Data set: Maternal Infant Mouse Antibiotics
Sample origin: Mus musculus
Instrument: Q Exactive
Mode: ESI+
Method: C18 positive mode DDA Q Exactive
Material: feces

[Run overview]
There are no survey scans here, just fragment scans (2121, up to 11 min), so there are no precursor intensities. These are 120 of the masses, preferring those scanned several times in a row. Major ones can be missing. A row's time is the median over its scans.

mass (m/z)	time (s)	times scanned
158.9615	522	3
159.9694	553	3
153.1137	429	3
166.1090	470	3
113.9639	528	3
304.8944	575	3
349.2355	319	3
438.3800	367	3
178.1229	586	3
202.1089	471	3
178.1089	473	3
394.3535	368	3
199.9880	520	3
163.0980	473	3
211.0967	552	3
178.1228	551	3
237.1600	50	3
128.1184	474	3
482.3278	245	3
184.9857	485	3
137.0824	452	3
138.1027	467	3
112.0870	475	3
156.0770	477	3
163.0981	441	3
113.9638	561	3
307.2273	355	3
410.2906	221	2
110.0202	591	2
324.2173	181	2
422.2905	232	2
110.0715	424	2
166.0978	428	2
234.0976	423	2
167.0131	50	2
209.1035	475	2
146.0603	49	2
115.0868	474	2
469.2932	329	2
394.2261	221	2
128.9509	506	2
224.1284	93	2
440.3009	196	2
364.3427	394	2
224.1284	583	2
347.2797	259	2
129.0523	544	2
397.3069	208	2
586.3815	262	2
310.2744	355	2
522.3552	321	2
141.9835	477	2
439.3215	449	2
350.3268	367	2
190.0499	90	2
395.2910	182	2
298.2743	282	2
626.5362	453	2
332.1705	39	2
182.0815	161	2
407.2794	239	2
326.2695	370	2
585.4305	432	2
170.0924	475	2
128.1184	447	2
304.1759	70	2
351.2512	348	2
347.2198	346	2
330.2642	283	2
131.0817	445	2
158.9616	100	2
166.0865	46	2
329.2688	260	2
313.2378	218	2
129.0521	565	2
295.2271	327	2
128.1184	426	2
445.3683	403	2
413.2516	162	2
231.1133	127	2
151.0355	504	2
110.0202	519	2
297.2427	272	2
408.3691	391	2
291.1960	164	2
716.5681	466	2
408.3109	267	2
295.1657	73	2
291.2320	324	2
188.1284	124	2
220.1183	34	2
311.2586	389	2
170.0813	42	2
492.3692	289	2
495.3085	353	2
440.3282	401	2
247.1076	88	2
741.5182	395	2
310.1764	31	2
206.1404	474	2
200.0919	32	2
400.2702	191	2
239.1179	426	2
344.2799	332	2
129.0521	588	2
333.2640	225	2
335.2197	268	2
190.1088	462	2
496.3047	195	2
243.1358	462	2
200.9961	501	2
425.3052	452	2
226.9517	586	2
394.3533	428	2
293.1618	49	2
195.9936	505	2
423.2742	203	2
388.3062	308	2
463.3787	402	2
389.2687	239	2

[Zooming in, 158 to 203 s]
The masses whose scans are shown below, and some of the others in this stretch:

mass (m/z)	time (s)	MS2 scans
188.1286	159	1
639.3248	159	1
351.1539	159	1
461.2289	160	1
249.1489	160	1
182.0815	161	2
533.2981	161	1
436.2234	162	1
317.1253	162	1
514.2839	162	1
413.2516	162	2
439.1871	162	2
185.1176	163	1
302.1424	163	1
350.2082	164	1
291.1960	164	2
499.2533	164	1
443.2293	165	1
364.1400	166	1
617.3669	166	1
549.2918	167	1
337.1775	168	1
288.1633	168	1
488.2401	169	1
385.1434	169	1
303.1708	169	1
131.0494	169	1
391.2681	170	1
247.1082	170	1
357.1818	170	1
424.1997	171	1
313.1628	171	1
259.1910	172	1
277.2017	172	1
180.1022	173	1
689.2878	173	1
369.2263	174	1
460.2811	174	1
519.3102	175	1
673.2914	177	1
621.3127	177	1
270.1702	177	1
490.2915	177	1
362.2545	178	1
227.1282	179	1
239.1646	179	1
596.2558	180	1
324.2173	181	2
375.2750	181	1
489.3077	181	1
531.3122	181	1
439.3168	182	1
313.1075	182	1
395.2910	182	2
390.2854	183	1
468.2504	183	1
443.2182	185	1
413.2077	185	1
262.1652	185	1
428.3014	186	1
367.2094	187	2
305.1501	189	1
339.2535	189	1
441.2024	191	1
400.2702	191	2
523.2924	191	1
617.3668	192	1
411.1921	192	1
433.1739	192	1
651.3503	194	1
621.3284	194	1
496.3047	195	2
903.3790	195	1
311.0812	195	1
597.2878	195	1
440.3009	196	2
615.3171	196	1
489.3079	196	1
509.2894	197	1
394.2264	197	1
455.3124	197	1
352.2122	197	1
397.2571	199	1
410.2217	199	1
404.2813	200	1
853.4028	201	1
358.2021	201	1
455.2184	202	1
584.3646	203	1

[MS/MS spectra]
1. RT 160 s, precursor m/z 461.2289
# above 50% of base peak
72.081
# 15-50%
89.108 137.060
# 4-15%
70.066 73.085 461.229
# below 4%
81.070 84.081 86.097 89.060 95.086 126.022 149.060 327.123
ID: Tentative composition C24H33N2O7+. Another ion of the same compound would help confirm this. (p = 0.81).
Peak assignments:
  m/z 70.066 C4H8N+
  m/z 72.081 C4H10N+
  m/z 89.108 C4H13N2+
  m/z 137.060 C8H9O2+
  m/z 461.229 precursor

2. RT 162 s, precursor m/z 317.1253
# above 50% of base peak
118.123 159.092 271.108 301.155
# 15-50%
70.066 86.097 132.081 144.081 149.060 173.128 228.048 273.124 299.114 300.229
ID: Tentative composition C15H17N4O4+. This scan alone may not settle the call. (p = 0.70).
Peak assignments:
  m/z 70.066 C4H8N+
  m/z 86.097 C5H12N+
  m/z 132.081 C9H10N+
  m/z 144.081 C10H10N+
  m/z 149.060 C9H9O2+
  m/z 159.092 C10H11N2+
  m/z 299.114 C15H15N4O3+

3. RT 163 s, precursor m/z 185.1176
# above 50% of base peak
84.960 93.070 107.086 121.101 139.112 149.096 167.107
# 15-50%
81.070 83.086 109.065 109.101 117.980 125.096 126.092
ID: Losses from the precursor: H2O to 167.107, 2 H2O to 149.096, CH2O2 to 139.112, C2H4O2 to 125.096. Fragments with one fitting formula: 167.107 C10H15O2+, 139.112 C9H15O+, 126.092 C7H12NO+, 125.096 C8H13O+, 109.101 C8H13+, 109.065 C7H9O+, 107.086 C8H11+, 93.070 C7H9+, 83.086 C6H11+, 81.070 C6H9+.

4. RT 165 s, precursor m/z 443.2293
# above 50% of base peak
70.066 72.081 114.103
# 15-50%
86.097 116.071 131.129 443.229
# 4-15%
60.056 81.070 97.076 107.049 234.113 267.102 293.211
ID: C23H31N4O5+; most likely C23H30N4O5 as [M+H]+. No structure assigned. This scan alone may not settle the call. (p = 0.92).
Peak assignments:
  m/z 70.066 C4H8N+
  m/z 72.081 C4H10N+
  m/z 81.070 C6H9+
  m/z 86.097 C5H12N+
  m/z 97.076 C5H9N2+
  m/z 107.049 C7H7O+
  m/z 114.103 C5H12N3+
  m/z 116.071 C5H10NO2+
  m/z 131.129 C5H15N4+
  m/z 234.113 C13H16NO3+
  m/z 267.102 C17H15O3+
  m/z 443.229 precursor

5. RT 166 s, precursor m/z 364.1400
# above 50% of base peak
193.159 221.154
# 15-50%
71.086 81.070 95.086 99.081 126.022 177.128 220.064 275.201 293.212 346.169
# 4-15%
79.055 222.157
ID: Tentative composition C18H22NO7+. This scan alone may not settle the call.

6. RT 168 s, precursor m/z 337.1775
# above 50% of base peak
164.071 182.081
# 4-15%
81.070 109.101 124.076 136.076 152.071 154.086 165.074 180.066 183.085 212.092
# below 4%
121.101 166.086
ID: Tentative composition C17H25N2O5+. This scan alone may not settle the call. (p = 0.74).
Peak assignments:
  m/z 81.070 C6H9+
  m/z 109.101 C8H13+
  m/z 124.076 C7H10NO+
  m/z 136.076 C8H10NO+
  m/z 152.071 C8H10NO2+
  m/z 154.086 C8H12NO2+
  m/z 164.071 C9H10NO2+
  m/z 180.066 C9H10NO3+
  m/z 182.081 C9H12NO3+
  m/z 212.092 C10H14NO4+

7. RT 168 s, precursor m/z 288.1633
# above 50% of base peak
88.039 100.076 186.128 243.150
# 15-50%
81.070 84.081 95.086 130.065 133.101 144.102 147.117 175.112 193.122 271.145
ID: Tentative formulas, best first: C14H26NO3S+, score 0.88. The first would be C14H25NO3S as [M+H]+. Assuming C14H26NO3S+: peaks explained: 193.122 C12H17O2+, 186.128 C13H16N+, 175.112 C12H15O+, 147.117 C11H15+, 144.102 C7H14NO2+, 130.065 C9H8N+, 100.076 C5H10NO+, 95.086 C7H11+, 88.039 C3H6NO2+, 84.081 C5H10N+, 81.070 C6H9+.

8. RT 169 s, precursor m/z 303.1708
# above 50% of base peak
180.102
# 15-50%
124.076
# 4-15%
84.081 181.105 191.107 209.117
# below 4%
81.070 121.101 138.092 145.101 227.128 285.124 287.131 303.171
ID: Tentative composition C17H23N2O3+. (p = 0.53).
Peak assignments:
  m/z 84.081 C5H10N+
  m/z 124.076 C7H10NO+
  m/z 180.102 C10H14NO2+
  m/z 191.107 C12H15O2+
  m/z 209.117 C12H17O3+
  m/z 303.171 precursor

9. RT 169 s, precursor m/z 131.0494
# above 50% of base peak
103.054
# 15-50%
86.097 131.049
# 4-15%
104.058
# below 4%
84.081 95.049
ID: Losses from the precursor: CO to 103.054. Fragments with one fitting formula: 103.054 C8H7+.

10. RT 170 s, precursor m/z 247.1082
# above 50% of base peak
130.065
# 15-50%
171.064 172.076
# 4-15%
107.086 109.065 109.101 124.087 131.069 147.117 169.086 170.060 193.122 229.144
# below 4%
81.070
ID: Tentative composition C13H15N2O3+. (p = 0.58).
Peak assignments:
  m/z 107.086 C8H11+
  m/z 109.065 C7H9O+
  m/z 130.065 C9H8N+
  m/z 147.117 C11H15+
  m/z 169.086 C9H13O3+
  m/z 170.060 C11H8NO+
  m/z 172.076 C11H10NO+

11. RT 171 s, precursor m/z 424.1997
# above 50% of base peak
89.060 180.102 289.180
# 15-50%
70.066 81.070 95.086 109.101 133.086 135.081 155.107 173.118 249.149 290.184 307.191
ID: Tentative formulas, best first: C20H31N3O5P+, score 0.15. Fragments with one fitting formula: 173.118 C9H17O3+, 155.107 C9H15O2+, 135.081 C9H11O+, 109.101 C8H13+, 95.086 C7H11+, 89.060 C4H9O2+, 81.070 C6H9+, 70.066 C4H8N+.

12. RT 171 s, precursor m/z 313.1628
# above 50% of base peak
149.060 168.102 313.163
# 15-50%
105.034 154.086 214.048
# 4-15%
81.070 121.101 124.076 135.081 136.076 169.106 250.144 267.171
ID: Tentative composition C14H26NaO6+. Another ion of the same compound would help confirm this.

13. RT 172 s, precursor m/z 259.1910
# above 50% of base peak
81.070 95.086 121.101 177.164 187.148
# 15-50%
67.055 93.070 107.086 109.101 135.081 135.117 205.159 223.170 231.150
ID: Losses from the precursor: 2 H2O to 223.170, 3 H2O to 205.159. Fragments with one fitting formula: 109.101 C8H13+, 95.086 C7H11+, 81.070 C6H9+, 67.055 C5H7+.

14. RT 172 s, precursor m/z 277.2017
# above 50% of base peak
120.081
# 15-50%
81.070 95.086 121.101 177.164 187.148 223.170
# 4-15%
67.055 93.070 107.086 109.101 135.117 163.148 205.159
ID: Losses from the precursor: 3 H2O to 223.170. Fragments with one fitting formula: 120.081 C8H10N+, 67.055 C5H7+.

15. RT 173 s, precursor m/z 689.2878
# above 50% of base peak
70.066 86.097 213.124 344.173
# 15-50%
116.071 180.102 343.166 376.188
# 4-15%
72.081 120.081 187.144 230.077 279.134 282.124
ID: Fragments with one fitting formula: 120.081 C8H10N+, 116.071 C5H10NO2+, 86.097 C5H12N+, 72.081 C4H10N+, 70.066 C4H8N+.

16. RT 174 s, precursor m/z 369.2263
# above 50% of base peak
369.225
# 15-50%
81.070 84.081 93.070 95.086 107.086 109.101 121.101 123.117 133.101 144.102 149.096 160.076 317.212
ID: Tentative formulas, best first: C19H30N4NaO2+, score 0.08. Fragments with one fitting formula: 149.096 C10H13O+, 144.102 C7H14NO2+, 123.117 C9H15+, 109.101 C8H13+, 107.086 C8H11+, 95.086 C7H11+, 93.070 C7H9+, 84.081 C5H10N+, 81.070 C6H9+.

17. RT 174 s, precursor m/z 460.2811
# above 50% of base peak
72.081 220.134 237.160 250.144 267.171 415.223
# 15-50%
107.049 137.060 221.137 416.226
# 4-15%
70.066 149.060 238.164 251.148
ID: Tentative composition C25H38N3O5+. Another ion of the same compound would help confirm this. (p = 0.76).
Peak assignments:
  m/z 70.066 C4H8N+
  m/z 72.081 C4H10N+
  m/z 107.049 C7H7O+
  m/z 137.060 C8H9O2+
  m/z 149.060 C9H9O2+
  m/z 220.134 C13H18NO2+
  m/z 237.160 C13H21N2O2+
  m/z 250.144 C14H20NO3+
  m/z 267.171 C14H23N2O3+
  m/z 415.223 C23H31N2O5+

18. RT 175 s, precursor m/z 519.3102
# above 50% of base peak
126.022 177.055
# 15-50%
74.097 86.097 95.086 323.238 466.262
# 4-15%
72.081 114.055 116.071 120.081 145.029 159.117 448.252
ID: C25H47N2O7S+; most likely C25H43NO7S as [M+NH4]+. No structure assigned. (p = 0.79).
Ranked candidates for C25H43NO7S [M+NH4]+:
  0.12 CC(CC(=O)NCCS(=O)(=O)O)C1CCC2C3C(O)C(O)C4CC(O)CCC4(C)C3CCC12C (in silico)
  0.05 CC(CC(=O)NCCS(=O)(=O)O)C1CCC2C3C(O)CC4CC(O)CCC4(C)C3CC(O)C12C
  0.83 other
Peak assignments:
  m/z 72.081 C4H10N+
  m/z 74.097 C4H12N+
  m/z 86.097 C5H12N+
  m/z 95.086 C7H11+
  m/z 114.055 C5H8NO2+
  m/z 116.071 C5H10NO2+
  m/z 120.081 C8H10N+
  m/z 126.022 C2H8NO3S+
  m/z 145.029 C9H5O2+
  m/z 159.117 C12H15+
  m/z 177.055 C10H9O3+
  m/z 448.252 C25H38NO4S+
  m/z 466.262 C25H40NO5S+

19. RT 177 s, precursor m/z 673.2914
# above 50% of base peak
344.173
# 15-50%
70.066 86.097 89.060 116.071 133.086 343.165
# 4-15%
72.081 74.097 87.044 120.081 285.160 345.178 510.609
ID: Fragments with one fitting formula: 120.081 C8H10N+, 116.071 C5H10NO2+, 89.060 C4H9O2+, 87.044 C4H7O2+, 86.097 C5H12N+, 74.097 C4H12N+, 72.081 C4H10N+, 70.066 C4H8N+.

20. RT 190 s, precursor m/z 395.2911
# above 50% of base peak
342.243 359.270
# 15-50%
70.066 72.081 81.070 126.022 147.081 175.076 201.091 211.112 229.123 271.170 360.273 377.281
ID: C22H39N2O4+; most likely C22H38N2O4 as [M+H]+. No structure assigned. (p = 0.72).
Peak assignments:
  m/z 70.066 C4H8N+
  m/z 72.081 C4H10N+
  m/z 81.070 C6H9+
  m/z 147.081 C10H11O+
  m/z 175.076 C11H11O2+
  m/z 201.091 C13H13O2+
  m/z 211.112 C15H15O+
  m/z 342.243 C22H32NO2+
  m/z 359.270 C22H35N2O2+
  m/z 377.281 C22H37N2O3+

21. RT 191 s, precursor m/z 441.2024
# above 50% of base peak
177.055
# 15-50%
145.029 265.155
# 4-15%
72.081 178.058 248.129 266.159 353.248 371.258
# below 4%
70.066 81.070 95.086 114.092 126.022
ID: Level 3: C24H28N2O6 | [M+H]+ | Diferuloyl putrescine or isomer | c1c(C=CC(=O)NCCCCNC(=O)C=Cc2ccc(O)c(OC)c2)ccc(O)c1OC.
Peak assignments:
  m/z 145.029 C9H5O2+
  m/z 177.055 C10H9O3+
  m/z 248.129 C14H18NO3+
  m/z 265.155 C14H21N2O3+

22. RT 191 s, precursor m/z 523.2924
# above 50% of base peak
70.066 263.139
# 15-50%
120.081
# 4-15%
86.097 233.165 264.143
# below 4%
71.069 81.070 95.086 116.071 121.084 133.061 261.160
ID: Composition C29H39N4O5+; not identified further. (p = 0.99).
Peak assignments:
  m/z 70.066 C4H8N+
  m/z 86.097 C5H12N+
  m/z 120.081 C8H10N+
  m/z 233.165 C14H21N2O+
  m/z 263.139 C14H19N2O3+

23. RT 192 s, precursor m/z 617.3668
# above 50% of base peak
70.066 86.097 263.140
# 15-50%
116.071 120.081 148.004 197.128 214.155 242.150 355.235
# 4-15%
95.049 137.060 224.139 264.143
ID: C31H49N6O7+; most likely C31H48N6O7 as [M+H]+. No structure assigned. (p = 0.88).
Peak assignments:
  m/z 70.066 C4H8N+
  m/z 86.097 C5H12N+
  m/z 95.049 C6H7O+
  m/z 116.071 C5H10NO2+
  m/z 120.081 C8H10N+
  m/z 137.060 C8H9O2+
  m/z 197.128 C10H17N2O2+
  m/z 214.155 C10H20N3O2+
  m/z 224.139 C11H18N3O2+
  m/z 242.150 C11H20N3O3+
  m/z 263.140 C14H19N2O3+
  m/z 355.235 C17H31N4O4+

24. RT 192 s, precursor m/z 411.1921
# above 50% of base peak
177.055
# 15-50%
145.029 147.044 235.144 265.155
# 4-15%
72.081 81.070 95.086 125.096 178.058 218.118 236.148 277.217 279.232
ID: Likely COc1cc(C=CC(=O)NCCCCNC(=O)C=Cc2ccc(O)cc2)ccc1O (C23H26N2O5, [M+H]+). (p = 0.72).
Ranked candidates for C23H26N2O5 [M+H]+:
  0.72 COc1cc(C=CC(=O)NCCCCNC(=O)C=Cc2ccc(O)cc2)ccc1O
  0.04 Coumaroyl feruloylputrescine, COc1cc(C=CC(=O)N(CCCCN)C(=O)C=Cc2ccc(O)cc2)ccc1O
  0.24 other
Peak assignments:
  m/z 72.081 C4H10N+
  m/z 81.070 C6H9+
  m/z 95.086 C7H11+
  m/z 125.096 C8H13O+
  m/z 145.029 C9H5O2+
  m/z 147.044 C9H7O2+ coumaroyl acylium
  m/z 177.055 C10H9O3+ feruloyl acylium
  m/z 218.118 C13H16NO2+ (*CCCCNC(=O)C=Cc1ccc(O)cc1)
  m/z 235.144 C13H19N2O2+ (*NCCCCNC(=O)C=Cc1ccc(O)cc1)
  m/z 265.155 C14H21N2O3+

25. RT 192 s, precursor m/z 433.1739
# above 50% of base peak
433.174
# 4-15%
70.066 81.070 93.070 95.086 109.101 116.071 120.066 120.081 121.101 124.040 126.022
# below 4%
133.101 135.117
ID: Comes out with scan 24, and the two masses fit one molecule, C23H26N2O5, as [M+H]+ there and [M+Na]+ here. [M+Na]+ of C23H26N2O5; best candidate, uncertain: COc1cc(C=CC(=O)NCCCCNC(=O)C=Cc2ccc(O)cc2)ccc1O. Another ion of the same compound would help confirm this. (p = 0.66).
Peak assignments:
  m/z 70.066 C4H8N+
  m/z 81.070 C6H9+
  m/z 93.070 C7H9+
  m/z 95.086 C7H11+
  m/z 109.101 C8H13+
  m/z 116.071 C5H10NO2+
  m/z 120.066 C4H10NO3+
  m/z 120.081 C8H10N+
  m/z 124.040 C6H6NO2+
  m/z 433.174 precursor

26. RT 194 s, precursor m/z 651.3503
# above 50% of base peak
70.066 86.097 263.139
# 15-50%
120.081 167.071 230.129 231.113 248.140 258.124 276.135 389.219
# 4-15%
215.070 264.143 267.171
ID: C34H47N6O7+; most likely C34H46N6O7 as [M+H]+. No structure assigned. (p = 0.94). Likely class: Polypeptides.
Peak assignments:
  m/z 70.066 C4H8N+
  m/z 86.097 C5H12N+
  m/z 120.081 C8H10N+
  m/z 167.071 C9H11O3+
  m/z 215.070 C13H11O3+
  m/z 230.129 C13H16N3O+
  m/z 231.113 C13H15N2O2+
  m/z 248.140 C13H18N3O2+
  m/z 258.124 C14H16N3O2+
  m/z 263.139 C14H19N2O3+
  m/z 267.171 C14H23N2O3+
  m/z 276.135 C14H18N3O3+
  m/z 389.219 C20H29N4O4+

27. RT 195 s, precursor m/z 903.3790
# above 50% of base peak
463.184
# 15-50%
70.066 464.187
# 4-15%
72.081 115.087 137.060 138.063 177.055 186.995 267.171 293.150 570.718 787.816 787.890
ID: Elutes with scan 21, and the two masses fit one molecule, C24H28N2O6, as [M+H]+ there and [2M+Na]+ here. Likely Diferuloyl putrescine, COc1cc(C=CC(=O)NCCCCNC(=O)C=Cc2ccc(O)c(OC)c2)ccc1O (C24H28N2O6, [2M+Na]+). Another ion of the same compound would help confirm this. (p = 0.83).
Peak assignments:
  m/z 70.066 C4H8N+
  m/z 72.081 C4H10N+
  m/z 115.087 C5H11N2O+
  m/z 137.060 C8H9O2+
  m/z 138.063 C4H9N3NaO+
  m/z 177.055 C10H9O3+ feruloyl acylium
  m/z 267.171 C14H23N2O3+
  m/z 293.150 C15H21N2O4+ (*C(=O)NCCCCNC(=O)C=Cc1ccc(O)c(OC)c1)

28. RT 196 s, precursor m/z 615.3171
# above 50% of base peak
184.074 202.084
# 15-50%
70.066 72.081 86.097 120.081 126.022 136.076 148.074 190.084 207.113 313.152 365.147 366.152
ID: Fragments with one fitting formula: 136.076 C8H10NO+, 120.081 C8H10N+, 86.097 C5H12N+, 72.081 C4H10N+, 70.066 C4H8N+.

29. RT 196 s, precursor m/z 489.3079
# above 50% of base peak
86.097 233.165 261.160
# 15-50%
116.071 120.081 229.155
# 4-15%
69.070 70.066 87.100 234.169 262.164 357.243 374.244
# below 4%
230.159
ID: C26H41N4O5+; most likely C26H40N4O5 as [M+H]+. No structure assigned. (p = 0.98). Likely class: Polypeptides.
Ranked candidates for C26H40N4O5 [M+H]+:
  0.09 CCC(C)C(N)C(=O)NC(Cc1ccccc1)C(=O)NC(C(=O)N1CCCC1C(=O)O)C(C)CC (in silico)
  0.03 CCC(C)C(N)C(=O)NC(Cc1ccccc1)C(=O)NC(CC(C)C)C(=O)N1CCCC1C(=O)O (in silico)
  0.03 CCC(C)C(NC(=O)C(Cc1ccccc1)NC(=O)C(N)CC(C)C)C(=O)N1CCCC1C(=O)O (in silico)
  0.85 other
Peak assignments:
  m/z 69.070 C5H9+
  m/z 70.066 C4H8N+
  m/z 86.097 C5H12N+
  m/z 116.071 C5H10NO2+
  m/z 120.081 C8H10N+
  m/z 229.155 C11H21N2O3+
  m/z 233.165 C14H21N2O+
  m/z 261.160 C15H21N2O2+
  m/z 357.243 C23H33O3+
  m/z 374.244 C21H32N3O3+

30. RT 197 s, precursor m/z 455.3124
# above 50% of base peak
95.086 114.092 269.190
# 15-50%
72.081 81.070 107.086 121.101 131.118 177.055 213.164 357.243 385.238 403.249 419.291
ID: Formula only (level 4): C24H42N2O6, [M+H]+.
Peak assignments:
  m/z 72.081 C4H10N+
  m/z 81.070 C6H9+
  m/z 95.086 C7H11+
  m/z 107.086 C8H11+
  m/z 114.092 C6H12NO+
  m/z 131.118 C6H15N2O+
  m/z 177.055 C10H9O3+
  m/z 213.164 C16H21+
  m/z 357.243 C23H33O3+
  m/z 419.291 C24H39N2O4+

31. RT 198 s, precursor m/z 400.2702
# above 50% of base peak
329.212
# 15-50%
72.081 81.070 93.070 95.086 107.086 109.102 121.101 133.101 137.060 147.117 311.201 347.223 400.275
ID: Tentative composition C21H38NO6+. (p = 0.68).
Peak assignments:
  m/z 81.070 C6H9+
  m/z 93.070 C7H9+
  m/z 95.086 C7H11+
  m/z 107.086 C8H11+
  m/z 109.102 C8H13+
  m/z 137.060 C8H9O2+
  m/z 147.117 C11H15+
  m/z 311.201 C21H27O2+
  m/z 329.212 C21H29O3+
  m/z 347.223 C21H31O4+

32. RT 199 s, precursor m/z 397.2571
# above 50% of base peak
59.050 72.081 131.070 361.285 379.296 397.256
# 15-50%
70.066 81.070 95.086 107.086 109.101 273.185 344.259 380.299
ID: Fragments with one fitting formula: 131.070 C6H11O3+, 109.101 C8H13+, 107.086 C8H11+, 95.086 C7H11+, 81.070 C6H9+, 72.081 C4H10N+, 70.066 C4H8N+, 59.050 C3H7O+.

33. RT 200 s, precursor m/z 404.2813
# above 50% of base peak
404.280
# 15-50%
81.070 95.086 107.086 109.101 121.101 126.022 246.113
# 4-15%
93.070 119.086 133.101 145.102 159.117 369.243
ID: Tentative composition C24H38NO4+. This spectrum alone may not be enough to confirm it. (p = 0.56).
Peak assignments:
  m/z 81.070 C6H9+
  m/z 93.070 C7H9+
  m/z 95.086 C7H11+
  m/z 107.086 C8H11+
  m/z 109.101 C8H13+
  m/z 119.086 C9H11+
  m/z 145.102 C11H13+
  m/z 159.117 C12H15+
  m/z 246.113 C14H16NO3+
  m/z 369.243 C24H33O3+
  m/z 404.280 precursor

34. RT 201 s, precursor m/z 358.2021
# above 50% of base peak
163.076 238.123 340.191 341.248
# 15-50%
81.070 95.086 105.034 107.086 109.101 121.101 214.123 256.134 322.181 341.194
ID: Composition C21H28NO4+; not identified further. This scan alone may not settle the call. (p = 0.93).
Peak assignments:
  m/z 81.070 C6H9+
  m/z 95.086 C7H11+
  m/z 105.034 C7H5O+
  m/z 107.086 C8H11+
  m/z 109.101 C8H13+
  m/z 163.076 C10H11O2+
  m/z 214.123 C14H16NO+
  m/z 238.123 C16H16NO+
  m/z 256.134 C16H18NO2+
  m/z 322.181 C21H24NO2+
  m/z 340.191 C21H26NO3+

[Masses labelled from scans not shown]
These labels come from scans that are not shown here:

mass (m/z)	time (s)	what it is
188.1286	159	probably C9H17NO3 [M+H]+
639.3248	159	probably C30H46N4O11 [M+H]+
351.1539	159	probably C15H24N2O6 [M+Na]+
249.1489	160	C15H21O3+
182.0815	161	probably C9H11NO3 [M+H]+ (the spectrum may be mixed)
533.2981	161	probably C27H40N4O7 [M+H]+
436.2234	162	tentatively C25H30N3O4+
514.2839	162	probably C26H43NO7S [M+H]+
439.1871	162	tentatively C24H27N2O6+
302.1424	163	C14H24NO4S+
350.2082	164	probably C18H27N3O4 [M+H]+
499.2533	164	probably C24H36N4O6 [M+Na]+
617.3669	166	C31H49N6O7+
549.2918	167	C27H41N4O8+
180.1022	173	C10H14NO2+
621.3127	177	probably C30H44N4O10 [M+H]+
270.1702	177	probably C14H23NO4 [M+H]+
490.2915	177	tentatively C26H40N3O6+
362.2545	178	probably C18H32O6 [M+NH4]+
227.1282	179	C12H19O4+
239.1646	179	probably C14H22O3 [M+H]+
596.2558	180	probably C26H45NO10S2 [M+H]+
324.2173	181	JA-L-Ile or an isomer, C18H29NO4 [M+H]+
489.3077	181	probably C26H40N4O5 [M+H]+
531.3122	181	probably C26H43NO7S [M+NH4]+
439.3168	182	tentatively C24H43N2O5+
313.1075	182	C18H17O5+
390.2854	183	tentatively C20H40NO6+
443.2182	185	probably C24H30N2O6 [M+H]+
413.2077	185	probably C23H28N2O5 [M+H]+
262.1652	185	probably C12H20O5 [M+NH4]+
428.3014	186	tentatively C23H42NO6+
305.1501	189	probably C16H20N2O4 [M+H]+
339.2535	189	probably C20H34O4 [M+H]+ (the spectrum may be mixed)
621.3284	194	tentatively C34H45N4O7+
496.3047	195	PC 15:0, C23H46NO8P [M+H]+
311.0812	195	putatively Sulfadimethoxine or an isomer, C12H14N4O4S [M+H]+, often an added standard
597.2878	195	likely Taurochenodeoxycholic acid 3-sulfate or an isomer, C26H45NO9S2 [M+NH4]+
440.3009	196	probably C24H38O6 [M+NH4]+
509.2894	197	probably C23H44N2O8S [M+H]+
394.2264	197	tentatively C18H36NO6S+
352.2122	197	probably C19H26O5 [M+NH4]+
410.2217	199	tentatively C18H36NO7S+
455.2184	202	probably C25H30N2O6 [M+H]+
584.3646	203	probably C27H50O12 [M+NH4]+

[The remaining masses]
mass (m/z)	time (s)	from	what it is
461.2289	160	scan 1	tentatively C24H33N2O7+
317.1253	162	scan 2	tentatively C15H17N4O4+
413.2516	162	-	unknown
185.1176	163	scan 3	unknown
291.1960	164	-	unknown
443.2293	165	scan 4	probably C23H30N4O5 [M+H]+
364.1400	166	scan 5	tentatively C18H22NO7+
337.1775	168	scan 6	tentatively C17H25N2O5+
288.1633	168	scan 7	unknown
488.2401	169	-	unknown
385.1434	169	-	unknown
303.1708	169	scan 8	tentatively C17H23N2O3+
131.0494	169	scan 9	unknown
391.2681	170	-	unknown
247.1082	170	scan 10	tentatively C13H15N2O3+
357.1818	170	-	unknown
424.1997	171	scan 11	unknown
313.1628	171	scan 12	tentatively C14H26NaO6+
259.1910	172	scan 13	unknown
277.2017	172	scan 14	unknown
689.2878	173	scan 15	unknown
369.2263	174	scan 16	unknown
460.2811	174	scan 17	tentatively C25H38N3O5+
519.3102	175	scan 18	probably C25H43NO7S [M+NH4]+
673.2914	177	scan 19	unknown
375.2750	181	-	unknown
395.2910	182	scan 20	probably C22H38N2O4 [M+H]+
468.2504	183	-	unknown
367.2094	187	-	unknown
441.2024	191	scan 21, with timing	probably [M+H]+ of the molecule that gives 903.3790 (likely Diferuloyl putrescine)
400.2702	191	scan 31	tentatively C21H38NO6+
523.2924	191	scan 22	C29H39N4O5+
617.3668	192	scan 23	probably C31H48N6O7 [M+H]+
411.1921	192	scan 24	likely COc1cc(C=CC(=O)NCCCCNC(=O)C=Cc2ccc(O)cc2)ccc1O, C23H26N2O5 [M+H]+
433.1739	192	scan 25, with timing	probably [M+Na]+ of the molecule that gives 411.1921 (C23H26N2O5)
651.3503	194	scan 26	probably C34H46N6O7 [M+H]+
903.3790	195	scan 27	likely Diferuloyl putrescine, C24H28N2O6 [2M+Na]+
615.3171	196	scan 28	unknown
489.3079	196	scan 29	probably C26H40N4O5 [M+H]+
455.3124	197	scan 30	probably C24H42N2O6 [M+H]+
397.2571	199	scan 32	unknown
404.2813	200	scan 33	tentatively C24H38NO4+
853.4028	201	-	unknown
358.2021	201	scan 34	probably C21H28NO4+

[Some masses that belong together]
- At 192 s, 2 masses probably come from one molecule, likely COc1cc(C=CC(=O)NCCCCNC(=O)C=Cc2ccc(O)cc2)ccc1O (C23H26N2O5): 411.1921 [M+H]+ and 433.1739 [M+Na]+.
- At 195 s, 2 masses probably come from one molecule, likely Diferuloyl putrescine (C24H28N2O6): 903.3790 [2M+Na]+ and 441.2024 [M+H]+.